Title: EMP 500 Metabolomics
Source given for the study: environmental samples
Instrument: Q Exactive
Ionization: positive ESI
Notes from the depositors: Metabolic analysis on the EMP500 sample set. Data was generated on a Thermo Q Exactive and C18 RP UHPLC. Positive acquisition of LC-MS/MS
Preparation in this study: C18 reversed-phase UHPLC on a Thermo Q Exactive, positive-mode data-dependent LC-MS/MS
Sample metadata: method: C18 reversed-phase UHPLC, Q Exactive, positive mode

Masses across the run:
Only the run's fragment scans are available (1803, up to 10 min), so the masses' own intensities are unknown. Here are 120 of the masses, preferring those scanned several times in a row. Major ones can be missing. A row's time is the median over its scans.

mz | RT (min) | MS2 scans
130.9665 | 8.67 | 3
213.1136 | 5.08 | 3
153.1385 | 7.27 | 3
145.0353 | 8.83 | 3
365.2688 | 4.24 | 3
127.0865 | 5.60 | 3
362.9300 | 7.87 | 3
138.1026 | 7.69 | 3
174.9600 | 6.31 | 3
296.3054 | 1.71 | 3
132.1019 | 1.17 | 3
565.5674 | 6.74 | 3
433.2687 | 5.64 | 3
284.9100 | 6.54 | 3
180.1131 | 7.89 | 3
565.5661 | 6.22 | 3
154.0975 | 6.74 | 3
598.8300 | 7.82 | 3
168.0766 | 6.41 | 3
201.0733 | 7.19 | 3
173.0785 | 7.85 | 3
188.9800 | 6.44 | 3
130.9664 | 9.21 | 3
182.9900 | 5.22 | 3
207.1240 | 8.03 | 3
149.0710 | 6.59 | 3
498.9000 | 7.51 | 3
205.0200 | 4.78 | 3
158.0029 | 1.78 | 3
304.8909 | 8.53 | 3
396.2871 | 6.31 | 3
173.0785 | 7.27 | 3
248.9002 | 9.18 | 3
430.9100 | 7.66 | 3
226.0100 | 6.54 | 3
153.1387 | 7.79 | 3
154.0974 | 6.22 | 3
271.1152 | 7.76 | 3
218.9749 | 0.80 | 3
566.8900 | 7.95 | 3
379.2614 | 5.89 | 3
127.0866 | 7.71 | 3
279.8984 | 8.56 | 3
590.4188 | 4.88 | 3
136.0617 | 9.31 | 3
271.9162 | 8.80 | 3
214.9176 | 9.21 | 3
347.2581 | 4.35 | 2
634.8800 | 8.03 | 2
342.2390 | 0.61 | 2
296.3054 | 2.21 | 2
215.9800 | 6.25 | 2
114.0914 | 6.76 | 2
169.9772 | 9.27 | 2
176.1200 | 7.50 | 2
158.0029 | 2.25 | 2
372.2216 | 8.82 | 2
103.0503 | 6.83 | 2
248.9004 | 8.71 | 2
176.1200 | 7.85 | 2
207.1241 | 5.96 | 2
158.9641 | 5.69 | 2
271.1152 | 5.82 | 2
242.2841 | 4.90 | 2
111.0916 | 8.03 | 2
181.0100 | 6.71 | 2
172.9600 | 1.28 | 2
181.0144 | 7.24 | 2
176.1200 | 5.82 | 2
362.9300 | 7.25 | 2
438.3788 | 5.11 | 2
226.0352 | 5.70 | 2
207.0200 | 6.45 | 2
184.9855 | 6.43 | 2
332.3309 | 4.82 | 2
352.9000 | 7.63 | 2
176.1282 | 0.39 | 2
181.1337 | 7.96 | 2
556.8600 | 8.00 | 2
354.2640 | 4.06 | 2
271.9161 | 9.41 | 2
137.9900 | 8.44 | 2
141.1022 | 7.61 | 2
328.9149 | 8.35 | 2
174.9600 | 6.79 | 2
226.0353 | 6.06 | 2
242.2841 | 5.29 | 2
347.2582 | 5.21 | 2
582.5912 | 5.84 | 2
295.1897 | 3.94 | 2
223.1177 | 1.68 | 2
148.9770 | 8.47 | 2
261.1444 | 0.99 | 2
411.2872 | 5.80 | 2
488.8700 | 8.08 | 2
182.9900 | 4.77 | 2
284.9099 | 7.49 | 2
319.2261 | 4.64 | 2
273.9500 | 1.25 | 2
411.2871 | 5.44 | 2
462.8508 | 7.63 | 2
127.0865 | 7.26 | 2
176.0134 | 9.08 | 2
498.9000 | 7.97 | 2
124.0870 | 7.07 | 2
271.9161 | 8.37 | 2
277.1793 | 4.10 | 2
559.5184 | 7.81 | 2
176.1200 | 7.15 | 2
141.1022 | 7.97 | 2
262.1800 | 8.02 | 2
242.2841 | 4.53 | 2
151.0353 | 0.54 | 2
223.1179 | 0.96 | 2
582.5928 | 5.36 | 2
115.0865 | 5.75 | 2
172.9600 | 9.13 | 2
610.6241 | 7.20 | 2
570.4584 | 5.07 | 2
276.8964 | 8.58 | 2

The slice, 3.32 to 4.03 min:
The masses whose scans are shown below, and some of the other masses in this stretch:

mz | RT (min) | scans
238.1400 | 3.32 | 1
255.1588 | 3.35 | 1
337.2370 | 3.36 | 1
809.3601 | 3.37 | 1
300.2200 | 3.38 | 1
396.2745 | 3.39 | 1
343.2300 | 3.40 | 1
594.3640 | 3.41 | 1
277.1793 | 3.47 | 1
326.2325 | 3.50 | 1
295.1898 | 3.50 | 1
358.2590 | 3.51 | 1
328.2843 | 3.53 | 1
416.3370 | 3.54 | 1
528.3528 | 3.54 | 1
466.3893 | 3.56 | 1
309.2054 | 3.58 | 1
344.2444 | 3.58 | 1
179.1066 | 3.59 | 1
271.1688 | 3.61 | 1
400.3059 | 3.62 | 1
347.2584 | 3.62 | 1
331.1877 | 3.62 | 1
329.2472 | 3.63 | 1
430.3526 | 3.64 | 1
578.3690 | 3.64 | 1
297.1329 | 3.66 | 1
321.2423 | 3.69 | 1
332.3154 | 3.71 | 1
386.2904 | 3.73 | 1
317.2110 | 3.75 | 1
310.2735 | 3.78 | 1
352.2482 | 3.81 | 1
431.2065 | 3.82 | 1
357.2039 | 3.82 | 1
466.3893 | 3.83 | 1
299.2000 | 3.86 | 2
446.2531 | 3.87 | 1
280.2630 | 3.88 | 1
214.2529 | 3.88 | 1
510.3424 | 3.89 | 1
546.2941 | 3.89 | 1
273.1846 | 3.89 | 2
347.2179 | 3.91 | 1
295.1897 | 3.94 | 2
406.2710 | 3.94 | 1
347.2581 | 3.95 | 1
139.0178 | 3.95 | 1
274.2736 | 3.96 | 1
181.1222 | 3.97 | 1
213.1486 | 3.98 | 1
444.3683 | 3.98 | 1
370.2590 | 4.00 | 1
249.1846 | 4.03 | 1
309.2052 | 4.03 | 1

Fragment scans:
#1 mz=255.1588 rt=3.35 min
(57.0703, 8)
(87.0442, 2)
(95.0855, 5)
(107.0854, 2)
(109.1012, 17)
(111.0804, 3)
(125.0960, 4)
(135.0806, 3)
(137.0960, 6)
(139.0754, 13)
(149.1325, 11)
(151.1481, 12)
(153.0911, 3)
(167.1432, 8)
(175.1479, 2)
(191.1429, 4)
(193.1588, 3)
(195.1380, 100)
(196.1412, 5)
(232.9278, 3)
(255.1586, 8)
Composition C14H23O4+; not identified further. (p = 0.99).
Annotated peaks:
57.0703 C4H9+
95.0855 C7H11+
109.1012 C8H13+
125.0960 C8H13O+
137.0960 C9H13O+
139.0754 C8H11O2+
149.1325 C11H17+
151.1481 C11H19+
167.1432 C11H19O+ (loss of C3H4O3)
191.1429 C13H19O+ (loss of CH2O2 + H2O)
195.1380 C12H19O2+ (loss of C2H4O2)
255.1586 C14H23O4+ precursor

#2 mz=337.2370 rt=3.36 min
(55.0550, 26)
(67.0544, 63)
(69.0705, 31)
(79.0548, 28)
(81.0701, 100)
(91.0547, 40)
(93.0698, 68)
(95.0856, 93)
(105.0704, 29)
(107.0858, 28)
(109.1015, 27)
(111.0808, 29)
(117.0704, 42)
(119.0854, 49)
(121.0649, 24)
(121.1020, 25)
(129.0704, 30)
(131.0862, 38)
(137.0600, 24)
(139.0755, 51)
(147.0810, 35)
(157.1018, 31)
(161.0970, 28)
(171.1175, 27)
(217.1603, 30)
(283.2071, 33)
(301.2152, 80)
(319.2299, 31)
Composition C20H33O4+; not identified further. (p = 1.00).
Annotated peaks:
55.0550 C4H7+
67.0544 C5H7+
69.0705 C5H9+
79.0548 C6H7+
81.0701 C6H9+
91.0547 C7H7+
93.0698 C7H9+
95.0856 C7H11+
105.0704 C8H9+
107.0858 C8H11+
109.1015 C8H13+
111.0808 C7H11O+
117.0704 C9H9+
119.0854 C9H11+
121.0649 C8H9O+
121.1020 C9H13+
129.0704 C10H9+
131.0862 C10H11+
137.0600 C8H9O2+
139.0755 C8H11O2+
147.0810 C10H11O+
157.1018 C12H13+
161.0970 C11H13O+
171.1175 C13H15+
283.2071 C20H27O+ (loss of 3 H2O)
301.2152 C20H29O2+ (loss of 2 H2O)

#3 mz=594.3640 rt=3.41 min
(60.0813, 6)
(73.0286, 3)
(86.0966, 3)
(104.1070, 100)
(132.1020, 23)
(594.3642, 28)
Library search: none. Formula candidates: C32H52NO9+, score 0.52. Fragments with one fitting formula: 104.1070 C5H14NO+, 60.0813 C3H10N+. Commonly read as 104.1070 (choline), though other structures fit.

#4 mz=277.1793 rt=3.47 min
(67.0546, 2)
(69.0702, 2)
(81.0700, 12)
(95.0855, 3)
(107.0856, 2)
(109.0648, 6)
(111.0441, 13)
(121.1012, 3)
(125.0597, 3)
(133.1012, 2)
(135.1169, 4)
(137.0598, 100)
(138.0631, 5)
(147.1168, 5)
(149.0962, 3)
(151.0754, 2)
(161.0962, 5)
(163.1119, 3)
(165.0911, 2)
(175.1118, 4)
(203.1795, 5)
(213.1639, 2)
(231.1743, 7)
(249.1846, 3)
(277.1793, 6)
Composition C17H25O3+; not identified further. (p = 1.00).
Annotated peaks:
81.0700 C6H9+
109.0648 C7H9O+
111.0441 C6H7O2+
137.0598 C8H9O2+
147.1168 C11H15+
161.0962 C11H13O+
203.1795 C15H23+ (loss of C2H2O3)
231.1743 C16H23O+ (loss of CH2O2)
277.1793 C17H25O3+ precursor

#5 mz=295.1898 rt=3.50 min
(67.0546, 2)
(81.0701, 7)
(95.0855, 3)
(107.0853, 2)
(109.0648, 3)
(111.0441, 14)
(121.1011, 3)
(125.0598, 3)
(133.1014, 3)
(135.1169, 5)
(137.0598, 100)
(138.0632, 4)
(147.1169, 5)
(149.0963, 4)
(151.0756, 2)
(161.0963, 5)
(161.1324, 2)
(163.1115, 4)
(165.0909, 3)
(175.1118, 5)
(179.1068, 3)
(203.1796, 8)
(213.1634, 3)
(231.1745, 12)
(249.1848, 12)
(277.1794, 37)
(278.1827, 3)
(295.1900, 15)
Composition C17H27O4+; not identified further. (p = 0.99).
Annotated peaks:
81.0701 C6H9+
111.0441 C6H7O2+
135.1169 C10H15+
137.0598 C8H9O2+
147.1169 C11H15+
149.0963 C10H13O+
161.0963 C11H13O+
175.1118 C12H15O+
203.1796 C15H23+ (loss of C2H4O4)
231.1745 C16H23O+ (loss of CH2O2 + H2O)
249.1848 C16H25O2+ (loss of CH2O2)
277.1794 C17H25O3+ (loss of H2O)
295.1900 C17H27O4+ precursor

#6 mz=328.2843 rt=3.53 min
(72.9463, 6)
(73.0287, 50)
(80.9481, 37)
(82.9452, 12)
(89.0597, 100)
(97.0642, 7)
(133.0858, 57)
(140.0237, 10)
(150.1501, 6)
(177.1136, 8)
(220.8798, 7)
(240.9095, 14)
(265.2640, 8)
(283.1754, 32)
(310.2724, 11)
Composition C19H38NO3+; not identified further. (p = 0.99).
Annotated peaks:
73.0287 C3H5O2+
97.0642 C6H9O+
310.2724 C19H36NO2+ (loss of H2O)

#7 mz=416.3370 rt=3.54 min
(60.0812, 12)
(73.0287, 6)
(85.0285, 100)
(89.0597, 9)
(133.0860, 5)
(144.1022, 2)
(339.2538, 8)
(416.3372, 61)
acylcarnitine; CAR 16:0;O; C23H45NO5; [M+H]+. Only the carbons, unsaturation and extra oxygens of the chain are known.
Annotated peaks:
60.0812 C3H10N+
73.0287 C3H5O2+
85.0285 C4H5O2+
339.2538 C20H35O4+
416.3372 C23H46NO5+ precursor

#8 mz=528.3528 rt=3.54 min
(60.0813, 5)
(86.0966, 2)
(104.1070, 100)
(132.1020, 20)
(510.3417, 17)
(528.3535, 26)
C28H50NO8+ fits the precursor's mass; [M+H]+ of C28H49NO8. Structure not assigned.
Annotated peaks:
60.0813 C3H10N+
104.1070 C5H14NO+
132.1020 C6H14NO2+
510.3417 C28H48NO7+ (loss of H2O)
528.3535 C28H50NO8+ precursor

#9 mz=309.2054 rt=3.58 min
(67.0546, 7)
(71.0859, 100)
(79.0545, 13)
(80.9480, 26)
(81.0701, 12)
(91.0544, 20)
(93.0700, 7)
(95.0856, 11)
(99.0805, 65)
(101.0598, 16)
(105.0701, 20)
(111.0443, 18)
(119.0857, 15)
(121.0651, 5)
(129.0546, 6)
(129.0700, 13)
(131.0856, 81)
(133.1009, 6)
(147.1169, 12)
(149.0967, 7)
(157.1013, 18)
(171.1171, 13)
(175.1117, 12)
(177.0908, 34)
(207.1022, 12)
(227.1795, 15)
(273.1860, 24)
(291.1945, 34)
Composition C18H29O4+; not identified further. (p = 0.98).
Annotated peaks:
67.0546 C5H7+
71.0859 C5H11+
79.0545 C6H7+
81.0701 C6H9+
91.0544 C7H7+
93.0700 C7H9+
95.0856 C7H11+
99.0805 C6H11O+
101.0598 C5H9O2+
105.0701 C8H9+
111.0443 C6H7O2+
119.0857 C9H11+
121.0651 C8H9O+
129.0546 C6H9O3+
129.0700 C10H9+
131.0856 C10H11+
133.1009 C10H13+
147.1169 C11H15+
149.0967 C10H13O+
157.1013 C12H13+
175.1117 C12H15O+
177.0908 C11H13O2+
207.1022 C12H15O3+
227.1795 C17H23+
273.1860 C18H25O2+ (loss of 2 H2O)
291.1945 C18H27O3+ (loss of H2O)

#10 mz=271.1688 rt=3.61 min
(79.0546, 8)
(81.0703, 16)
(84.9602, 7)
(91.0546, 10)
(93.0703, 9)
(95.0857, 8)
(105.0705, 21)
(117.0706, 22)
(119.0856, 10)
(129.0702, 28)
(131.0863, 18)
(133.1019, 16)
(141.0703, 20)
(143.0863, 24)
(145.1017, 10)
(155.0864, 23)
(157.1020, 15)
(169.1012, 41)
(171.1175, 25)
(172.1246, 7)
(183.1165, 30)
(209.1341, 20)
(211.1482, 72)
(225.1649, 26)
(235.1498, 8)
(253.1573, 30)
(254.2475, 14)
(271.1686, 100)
Composition C18H23O2+; not identified further. (p = 1.00).
Annotated peaks:
79.0546 C6H7+
81.0703 C6H9+
91.0546 C7H7+
93.0703 C7H9+
95.0857 C7H11+
105.0705 C8H9+
117.0706 C9H9+
119.0856 C9H11+
129.0702 C10H9+
131.0863 C10H11+
133.1019 C10H13+
141.0703 C11H9+
143.0863 C11H11+
145.1017 C11H13+
155.0864 C12H11+
157.1020 C12H13+
169.1012 C13H13+
171.1175 C13H15+
183.1165 C14H15+ (loss of C4H8O2)
211.1482 C16H19+ (loss of C2H4O2)
225.1649 C17H21+ (loss of CH2O2)
271.1686 C18H23O2+ precursor

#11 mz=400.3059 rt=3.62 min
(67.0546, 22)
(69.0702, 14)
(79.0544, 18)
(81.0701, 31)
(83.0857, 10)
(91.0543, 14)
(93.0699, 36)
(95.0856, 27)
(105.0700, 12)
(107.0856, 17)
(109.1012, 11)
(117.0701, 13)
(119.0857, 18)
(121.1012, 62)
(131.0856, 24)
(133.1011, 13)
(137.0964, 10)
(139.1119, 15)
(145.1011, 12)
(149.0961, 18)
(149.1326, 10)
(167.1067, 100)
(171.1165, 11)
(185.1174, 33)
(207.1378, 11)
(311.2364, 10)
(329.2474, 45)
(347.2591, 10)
Tentatively the lipid FA 22:3;O3 (C22H38O5, [M+NH4]+). (p = 0.51).
Annotated peaks:
67.0546 C5H7+
69.0702 C5H9+
79.0544 C6H7+
81.0701 C6H9+
83.0857 C6H11+
91.0543 C7H7+
93.0699 C7H9+
95.0856 C7H11+
105.0700 C8H9+
107.0856 C8H11+
109.1012 C8H13+
117.0701 C9H9+
119.0857 C9H11+
121.1012 C9H13+
131.0856 C10H11+
133.1011 C10H13+
137.0964 C9H13O+
139.1119 C9H15O+
145.1011 C11H13+
149.0961 C10H13O+
149.1326 C11H17+
167.1067 C10H15O2+
171.1165 C13H15+
185.1174 C10H17O3+
207.1378 C13H19O2+
311.2364 C22H31O+
329.2474 C22H33O2+
347.2591 C22H35O3+ (loss of 2 H2O + NH3)

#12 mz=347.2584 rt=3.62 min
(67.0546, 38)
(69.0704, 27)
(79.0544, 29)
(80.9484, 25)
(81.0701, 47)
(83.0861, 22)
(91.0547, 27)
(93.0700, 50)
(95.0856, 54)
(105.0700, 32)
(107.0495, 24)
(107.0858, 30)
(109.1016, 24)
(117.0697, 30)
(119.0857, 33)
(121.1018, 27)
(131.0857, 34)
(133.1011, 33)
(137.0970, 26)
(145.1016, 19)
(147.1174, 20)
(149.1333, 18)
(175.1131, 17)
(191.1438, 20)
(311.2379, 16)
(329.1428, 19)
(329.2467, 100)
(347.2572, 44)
Comes out with scan 11, and the two masses fit one molecule, C22H38O5, as [M+NH4]+ there and [M+H-2H2O]+ here. That would make the ion C22H35O3+.
Annotated peaks:
67.0546 C5H7+
69.0704 C5H9+
79.0544 C6H7+
81.0701 C6H9+
83.0861 C6H11+
91.0547 C7H7+
93.0700 C7H9+
95.0856 C7H11+
105.0700 C8H9+
107.0495 C7H7O+
107.0858 C8H11+
109.1016 C8H13+
117.0697 C9H9+
119.0857 C9H11+
121.1018 C9H13+
131.0857 C10H11+
133.1011 C10H13+
137.0970 C9H13O+
145.1016 C11H13+
147.1174 C11H15+
149.1333 C11H17+
191.1438 C13H19O+
311.2379 C22H31O+ (loss of 2 H2O)
329.2467 C22H33O2+ (loss of H2O)
347.2572 C22H35O3+ precursor

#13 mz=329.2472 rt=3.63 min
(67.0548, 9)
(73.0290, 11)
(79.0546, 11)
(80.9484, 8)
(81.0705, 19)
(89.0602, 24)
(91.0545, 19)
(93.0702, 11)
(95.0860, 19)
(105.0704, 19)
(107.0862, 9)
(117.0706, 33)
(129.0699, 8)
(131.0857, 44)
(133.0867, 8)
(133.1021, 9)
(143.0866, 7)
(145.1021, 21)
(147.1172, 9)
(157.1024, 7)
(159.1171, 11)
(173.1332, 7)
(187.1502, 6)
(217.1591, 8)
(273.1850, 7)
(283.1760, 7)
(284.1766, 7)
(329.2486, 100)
Composition C22H33O2+; not identified further. (p = 1.00).
Annotated peaks:
67.0548 C5H7+
73.0290 C3H5O2+
79.0546 C6H7+
81.0705 C6H9+
91.0545 C7H7+
93.0702 C7H9+
95.0860 C7H11+
105.0704 C8H9+
107.0862 C8H11+
117.0706 C9H9+
129.0699 C10H9+
131.0857 C10H11+
133.1021 C10H13+
143.0866 C11H11+
145.1021 C11H13+
147.1172 C11H15+
159.1171 C12H15+
173.1332 C13H17+
217.1591 C15H21O+
273.1850 C18H25O2+ (loss of C4H8)
329.2486 C22H33O2+ precursor

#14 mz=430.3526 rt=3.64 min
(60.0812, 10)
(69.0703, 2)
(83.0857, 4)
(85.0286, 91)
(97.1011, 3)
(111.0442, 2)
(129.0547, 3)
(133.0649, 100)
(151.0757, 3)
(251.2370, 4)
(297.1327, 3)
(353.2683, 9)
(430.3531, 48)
CAR 17:0;O, C24H47NO5, [M+H]+; acylcarnitine by its class-specific fragments.
Annotated peaks:
60.0812 C3H10N+
85.0286 C4H5O2+
133.0649 C9H9O+
353.2683 C21H37O4+
430.3531 C24H48NO5+ precursor

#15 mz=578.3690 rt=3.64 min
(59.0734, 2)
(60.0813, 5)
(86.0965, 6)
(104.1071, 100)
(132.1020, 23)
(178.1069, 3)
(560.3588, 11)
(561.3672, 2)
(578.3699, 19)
Tentative composition C32H52NO8+. (p = 0.52).
Annotated peaks:
60.0813 C3H10N+
86.0965 C5H12N+
104.1071 C5H14NO+
132.1020 C6H14NO2+
560.3588 C32H50NO7+ (loss of H2O)
578.3699 C32H52NO8+ precursor

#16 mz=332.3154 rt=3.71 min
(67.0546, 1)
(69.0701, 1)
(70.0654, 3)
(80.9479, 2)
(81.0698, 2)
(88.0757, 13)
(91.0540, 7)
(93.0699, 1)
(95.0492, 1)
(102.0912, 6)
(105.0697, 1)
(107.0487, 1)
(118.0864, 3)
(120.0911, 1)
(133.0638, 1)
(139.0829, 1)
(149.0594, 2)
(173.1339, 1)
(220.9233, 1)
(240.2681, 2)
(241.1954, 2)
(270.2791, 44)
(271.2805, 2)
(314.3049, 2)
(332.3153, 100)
Composition C19H42NO3+; not identified further. (p = 0.96). Class: Organonitrogen compounds. This scan alone may not settle the call.
Annotated peaks:
70.0654 C4H8N+
88.0757 C4H10NO+
91.0540 C7H7+
102.0912 C5H12NO+
118.0864 C5H12NO2+
240.2681 C16H34N+ (loss of C3H8O3)
270.2791 C17H36NO+ (loss of C2H6O2)
314.3049 C19H40NO2+ (loss of H2O)
332.3153 C19H42NO3+ precursor

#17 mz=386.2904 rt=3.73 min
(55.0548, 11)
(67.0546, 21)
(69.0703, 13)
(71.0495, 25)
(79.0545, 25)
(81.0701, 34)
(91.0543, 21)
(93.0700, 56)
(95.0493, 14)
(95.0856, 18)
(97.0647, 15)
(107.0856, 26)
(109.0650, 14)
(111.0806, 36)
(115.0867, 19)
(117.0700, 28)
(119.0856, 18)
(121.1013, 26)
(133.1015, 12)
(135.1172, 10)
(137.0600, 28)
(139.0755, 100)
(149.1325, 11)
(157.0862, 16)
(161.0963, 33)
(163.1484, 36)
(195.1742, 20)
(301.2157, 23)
Ion C21H40NO5+, likely [M+NH4]+ of C21H36O5; structure open. (p = 0.96). Class: Fatty Acyls.
Annotated peaks:
55.0548 C4H7+
67.0546 C5H7+
69.0703 C5H9+
71.0495 C4H7O+
79.0545 C6H7+
81.0701 C6H9+
91.0543 C7H7+
93.0700 C7H9+
95.0493 C6H7O+
95.0856 C7H11+
97.0647 C6H9O+
107.0856 C8H11+
109.0650 C7H9O+
111.0806 C7H11O+
117.0700 C9H9+
119.0856 C9H11+
121.1013 C9H13+
133.1015 C10H13+
135.1172 C10H15+
137.0600 C8H9O2+
139.0755 C8H11O2+
149.1325 C11H17+
157.0862 C8H13O3+
161.0963 C11H13O+
163.1484 C12H19+
195.1742 C13H23O+
301.2157 C20H29O2+

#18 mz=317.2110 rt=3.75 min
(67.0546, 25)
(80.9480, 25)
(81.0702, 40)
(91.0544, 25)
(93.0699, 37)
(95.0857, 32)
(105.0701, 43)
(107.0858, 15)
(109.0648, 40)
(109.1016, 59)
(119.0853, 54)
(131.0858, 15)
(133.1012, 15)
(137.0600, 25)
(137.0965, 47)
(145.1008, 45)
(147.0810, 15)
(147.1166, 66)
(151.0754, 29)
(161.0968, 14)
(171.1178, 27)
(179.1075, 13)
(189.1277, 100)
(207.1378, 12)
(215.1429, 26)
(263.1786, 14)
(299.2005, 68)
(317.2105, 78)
Composition C20H29O3+; not identified further. (p = 1.00).
Annotated peaks:
67.0546 C5H7+
81.0702 C6H9+
91.0544 C7H7+
93.0699 C7H9+
95.0857 C7H11+
105.0701 C8H9+
107.0858 C8H11+
109.0648 C7H9O+
109.1016 C8H13+
119.0853 C9H11+
131.0858 C10H11+
133.1012 C10H13+
137.0600 C8H9O2+
137.0965 C9H13O+
145.1008 C11H13+
147.0810 C10H11O+
147.1166 C11H15+
151.0754 C9H11O2+
161.0968 C11H13O+
171.1178 C13H15+
179.1075 C11H15O2+
189.1277 C13H17O+
207.1378 C13H19O2+
215.1429 C15H19O+
263.1786 C20H23+ (loss of 3 H2O)
299.2005 C20H27O2+ (loss of H2O)
317.2105 C20H29O3+ precursor

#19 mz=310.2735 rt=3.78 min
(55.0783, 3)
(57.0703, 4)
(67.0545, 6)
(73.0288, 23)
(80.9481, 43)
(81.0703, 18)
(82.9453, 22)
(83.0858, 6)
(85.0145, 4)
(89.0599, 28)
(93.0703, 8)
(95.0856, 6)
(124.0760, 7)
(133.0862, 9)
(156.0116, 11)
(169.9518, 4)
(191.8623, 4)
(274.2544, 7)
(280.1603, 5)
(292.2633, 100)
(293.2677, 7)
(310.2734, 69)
Composition C19H36NO2+; not identified further. (p = 0.98).
Annotated peaks:
67.0545 C5H7+
73.0288 C3H5O2+
81.0703 C6H9+
83.0858 C6H11+
93.0703 C7H9+
95.0856 C7H11+
124.0760 C7H10NO+
274.2544 C19H32N+ (loss of 2 H2O)
292.2633 C19H34NO+ (loss of H2O)
310.2734 C19H36NO2+ precursor

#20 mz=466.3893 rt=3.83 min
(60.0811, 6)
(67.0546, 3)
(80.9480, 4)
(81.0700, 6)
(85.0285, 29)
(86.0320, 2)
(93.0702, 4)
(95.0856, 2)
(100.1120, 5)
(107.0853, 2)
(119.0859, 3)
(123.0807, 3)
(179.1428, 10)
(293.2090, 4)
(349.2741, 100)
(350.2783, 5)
Tentative composition C28H52NO4+. (p = 0.64).
Annotated peaks:
60.0811 C3H10N+
81.0700 C6H9+
85.0285 C4H5O2+
100.1120 C6H14N+
179.1428 C12H19O+
349.2741 C22H37O3+

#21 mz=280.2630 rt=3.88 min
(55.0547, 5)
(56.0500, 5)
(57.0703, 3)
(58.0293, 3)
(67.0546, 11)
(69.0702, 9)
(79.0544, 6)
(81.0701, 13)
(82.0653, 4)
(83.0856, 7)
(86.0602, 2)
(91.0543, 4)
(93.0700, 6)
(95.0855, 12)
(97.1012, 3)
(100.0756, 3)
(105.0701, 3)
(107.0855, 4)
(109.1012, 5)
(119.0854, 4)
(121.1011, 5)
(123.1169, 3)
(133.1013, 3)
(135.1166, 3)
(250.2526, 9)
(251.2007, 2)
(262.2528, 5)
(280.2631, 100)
Composition C18H34NO+; not identified further. (p = 0.99).
Annotated peaks:
55.0547 C4H7+
56.0500 C3H6N+
57.0703 C4H9+
58.0293 C2H4NO+
67.0546 C5H7+
69.0702 C5H9+
79.0544 C6H7+
81.0701 C6H9+
82.0653 C5H8N+
83.0856 C6H11+
86.0602 C4H8NO+
91.0543 C7H7+
93.0700 C7H9+
95.0855 C7H11+
97.1012 C7H13+
100.0756 C5H10NO+
105.0701 C8H9+
107.0855 C8H11+
109.1012 C8H13+
119.0854 C9H11+
121.1011 C9H13+
123.1169 C9H15+
133.1013 C10H13+
135.1166 C10H15+
250.2526 C17H32N+ (loss of CH2O)
262.2528 C18H32N+ (loss of H2O)
280.2631 C18H34NO+ precursor

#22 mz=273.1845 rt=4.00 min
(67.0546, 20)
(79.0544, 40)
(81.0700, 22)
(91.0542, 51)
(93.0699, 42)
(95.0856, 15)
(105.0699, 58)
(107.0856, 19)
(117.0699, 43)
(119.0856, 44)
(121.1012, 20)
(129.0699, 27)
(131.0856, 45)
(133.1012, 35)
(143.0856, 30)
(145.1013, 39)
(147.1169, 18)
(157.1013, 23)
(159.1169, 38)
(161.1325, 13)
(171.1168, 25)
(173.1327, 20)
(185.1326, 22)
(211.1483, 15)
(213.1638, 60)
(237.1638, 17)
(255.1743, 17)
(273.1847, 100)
Composition C18H25O2+; not identified further. (p = 1.00).
Annotated peaks:
67.0546 C5H7+
79.0544 C6H7+
81.0700 C6H9+
91.0542 C7H7+
93.0699 C7H9+
95.0856 C7H11+
105.0699 C8H9+
107.0856 C8H11+
117.0699 C9H9+
119.0856 C9H11+
121.1012 C9H13+
129.0699 C10H9+
131.0856 C10H11+
133.1012 C10H13+
143.0856 C11H11+
145.1013 C11H13+
147.1169 C11H15+
157.1013 C12H13+
159.1169 C12H15+
161.1325 C12H17+
171.1168 C13H15+
173.1327 C13H17+
185.1326 C14H17+ (loss of C4H8O2)
211.1483 C16H19+ (loss of C2H6O2)
213.1638 C16H21+ (loss of C2H4O2)
237.1638 C18H21+ (loss of 2 H2O)
255.1743 C18H23O+ (loss of H2O)
273.1847 C18H25O2+ precursor

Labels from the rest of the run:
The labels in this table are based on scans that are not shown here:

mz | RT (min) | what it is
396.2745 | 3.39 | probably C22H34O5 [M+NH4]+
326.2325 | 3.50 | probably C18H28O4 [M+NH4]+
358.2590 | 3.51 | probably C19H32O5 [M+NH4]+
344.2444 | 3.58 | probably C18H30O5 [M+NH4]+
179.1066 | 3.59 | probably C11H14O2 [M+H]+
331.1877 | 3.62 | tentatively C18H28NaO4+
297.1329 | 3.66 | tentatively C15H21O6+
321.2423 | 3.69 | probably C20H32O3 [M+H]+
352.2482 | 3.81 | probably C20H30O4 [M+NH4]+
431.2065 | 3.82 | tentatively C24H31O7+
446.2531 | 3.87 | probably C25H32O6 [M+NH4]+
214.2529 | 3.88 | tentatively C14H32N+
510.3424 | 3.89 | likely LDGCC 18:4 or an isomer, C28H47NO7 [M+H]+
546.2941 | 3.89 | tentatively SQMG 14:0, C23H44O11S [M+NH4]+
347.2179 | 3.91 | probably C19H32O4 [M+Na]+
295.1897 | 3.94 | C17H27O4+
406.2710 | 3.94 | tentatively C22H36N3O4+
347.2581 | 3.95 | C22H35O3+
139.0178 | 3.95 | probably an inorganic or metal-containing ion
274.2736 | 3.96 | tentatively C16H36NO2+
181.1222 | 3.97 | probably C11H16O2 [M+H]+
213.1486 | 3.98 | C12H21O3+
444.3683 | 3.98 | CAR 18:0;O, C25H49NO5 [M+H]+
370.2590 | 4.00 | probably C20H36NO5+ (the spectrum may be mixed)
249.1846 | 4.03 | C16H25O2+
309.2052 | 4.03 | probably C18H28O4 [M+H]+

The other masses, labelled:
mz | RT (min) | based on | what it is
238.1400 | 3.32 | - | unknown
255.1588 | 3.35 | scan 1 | C14H23O4+
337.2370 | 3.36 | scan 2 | C20H33O4+
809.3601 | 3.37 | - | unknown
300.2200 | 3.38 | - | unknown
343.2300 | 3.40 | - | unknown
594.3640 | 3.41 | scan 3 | unknown
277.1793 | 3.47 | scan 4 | C17H25O3+
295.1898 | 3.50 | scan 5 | C17H27O4+
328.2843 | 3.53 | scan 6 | C19H38NO3+
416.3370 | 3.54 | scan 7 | CAR 16:0;O, C23H45NO5 [M+H]+
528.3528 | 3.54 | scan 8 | probably C28H49NO8 [M+H]+
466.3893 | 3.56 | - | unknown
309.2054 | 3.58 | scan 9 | C18H29O4+
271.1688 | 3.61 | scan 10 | C18H23O2+
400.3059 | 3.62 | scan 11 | tentatively FA 22:3;O3, C22H38O5 [M+NH4]+
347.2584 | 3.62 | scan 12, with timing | probably [M+H-2H2O]+ of the molecule that gives 400.3059 (tentatively FA 22:3;O3)
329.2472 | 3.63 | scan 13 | C22H33O2+
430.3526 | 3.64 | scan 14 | CAR 17:0;O, C24H47NO5 [M+H]+
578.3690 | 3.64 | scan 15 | tentatively C32H52NO8+
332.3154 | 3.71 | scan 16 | probably C19H42NO3+
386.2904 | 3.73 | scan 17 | probably C21H36O5 [M+NH4]+
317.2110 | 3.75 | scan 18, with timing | probably [M+H-H2O]+ of the molecule that gives 352.2482 (C20H30O4)
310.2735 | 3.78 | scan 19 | C19H36NO2+
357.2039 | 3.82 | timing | probably [M+Na]+ of the molecule that gives 352.2482 (C20H30O4)
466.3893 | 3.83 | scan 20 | tentatively C28H52NO4+
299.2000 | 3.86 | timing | probably [M+H-2H2O]+ of the molecule that gives 352.2482 (C20H30O4)
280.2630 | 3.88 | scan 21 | C18H34NO+
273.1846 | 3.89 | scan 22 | C18H25O2+

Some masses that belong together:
- At 3.62 min, 2 masses probably come from one molecule, tentatively FA 22:3;O3 (C22H38O5): 400.3059 [M+NH4]+ and 347.2584 [M+H-2H2O]+.
- At 3.81 min, 4 masses probably come from one molecule, C20H30O4: 352.2482 [M+NH4]+, 357.2039 [M+Na]+, 317.2110 [M+H-H2O]+ and 299.2000 [M+H-2H2O]+.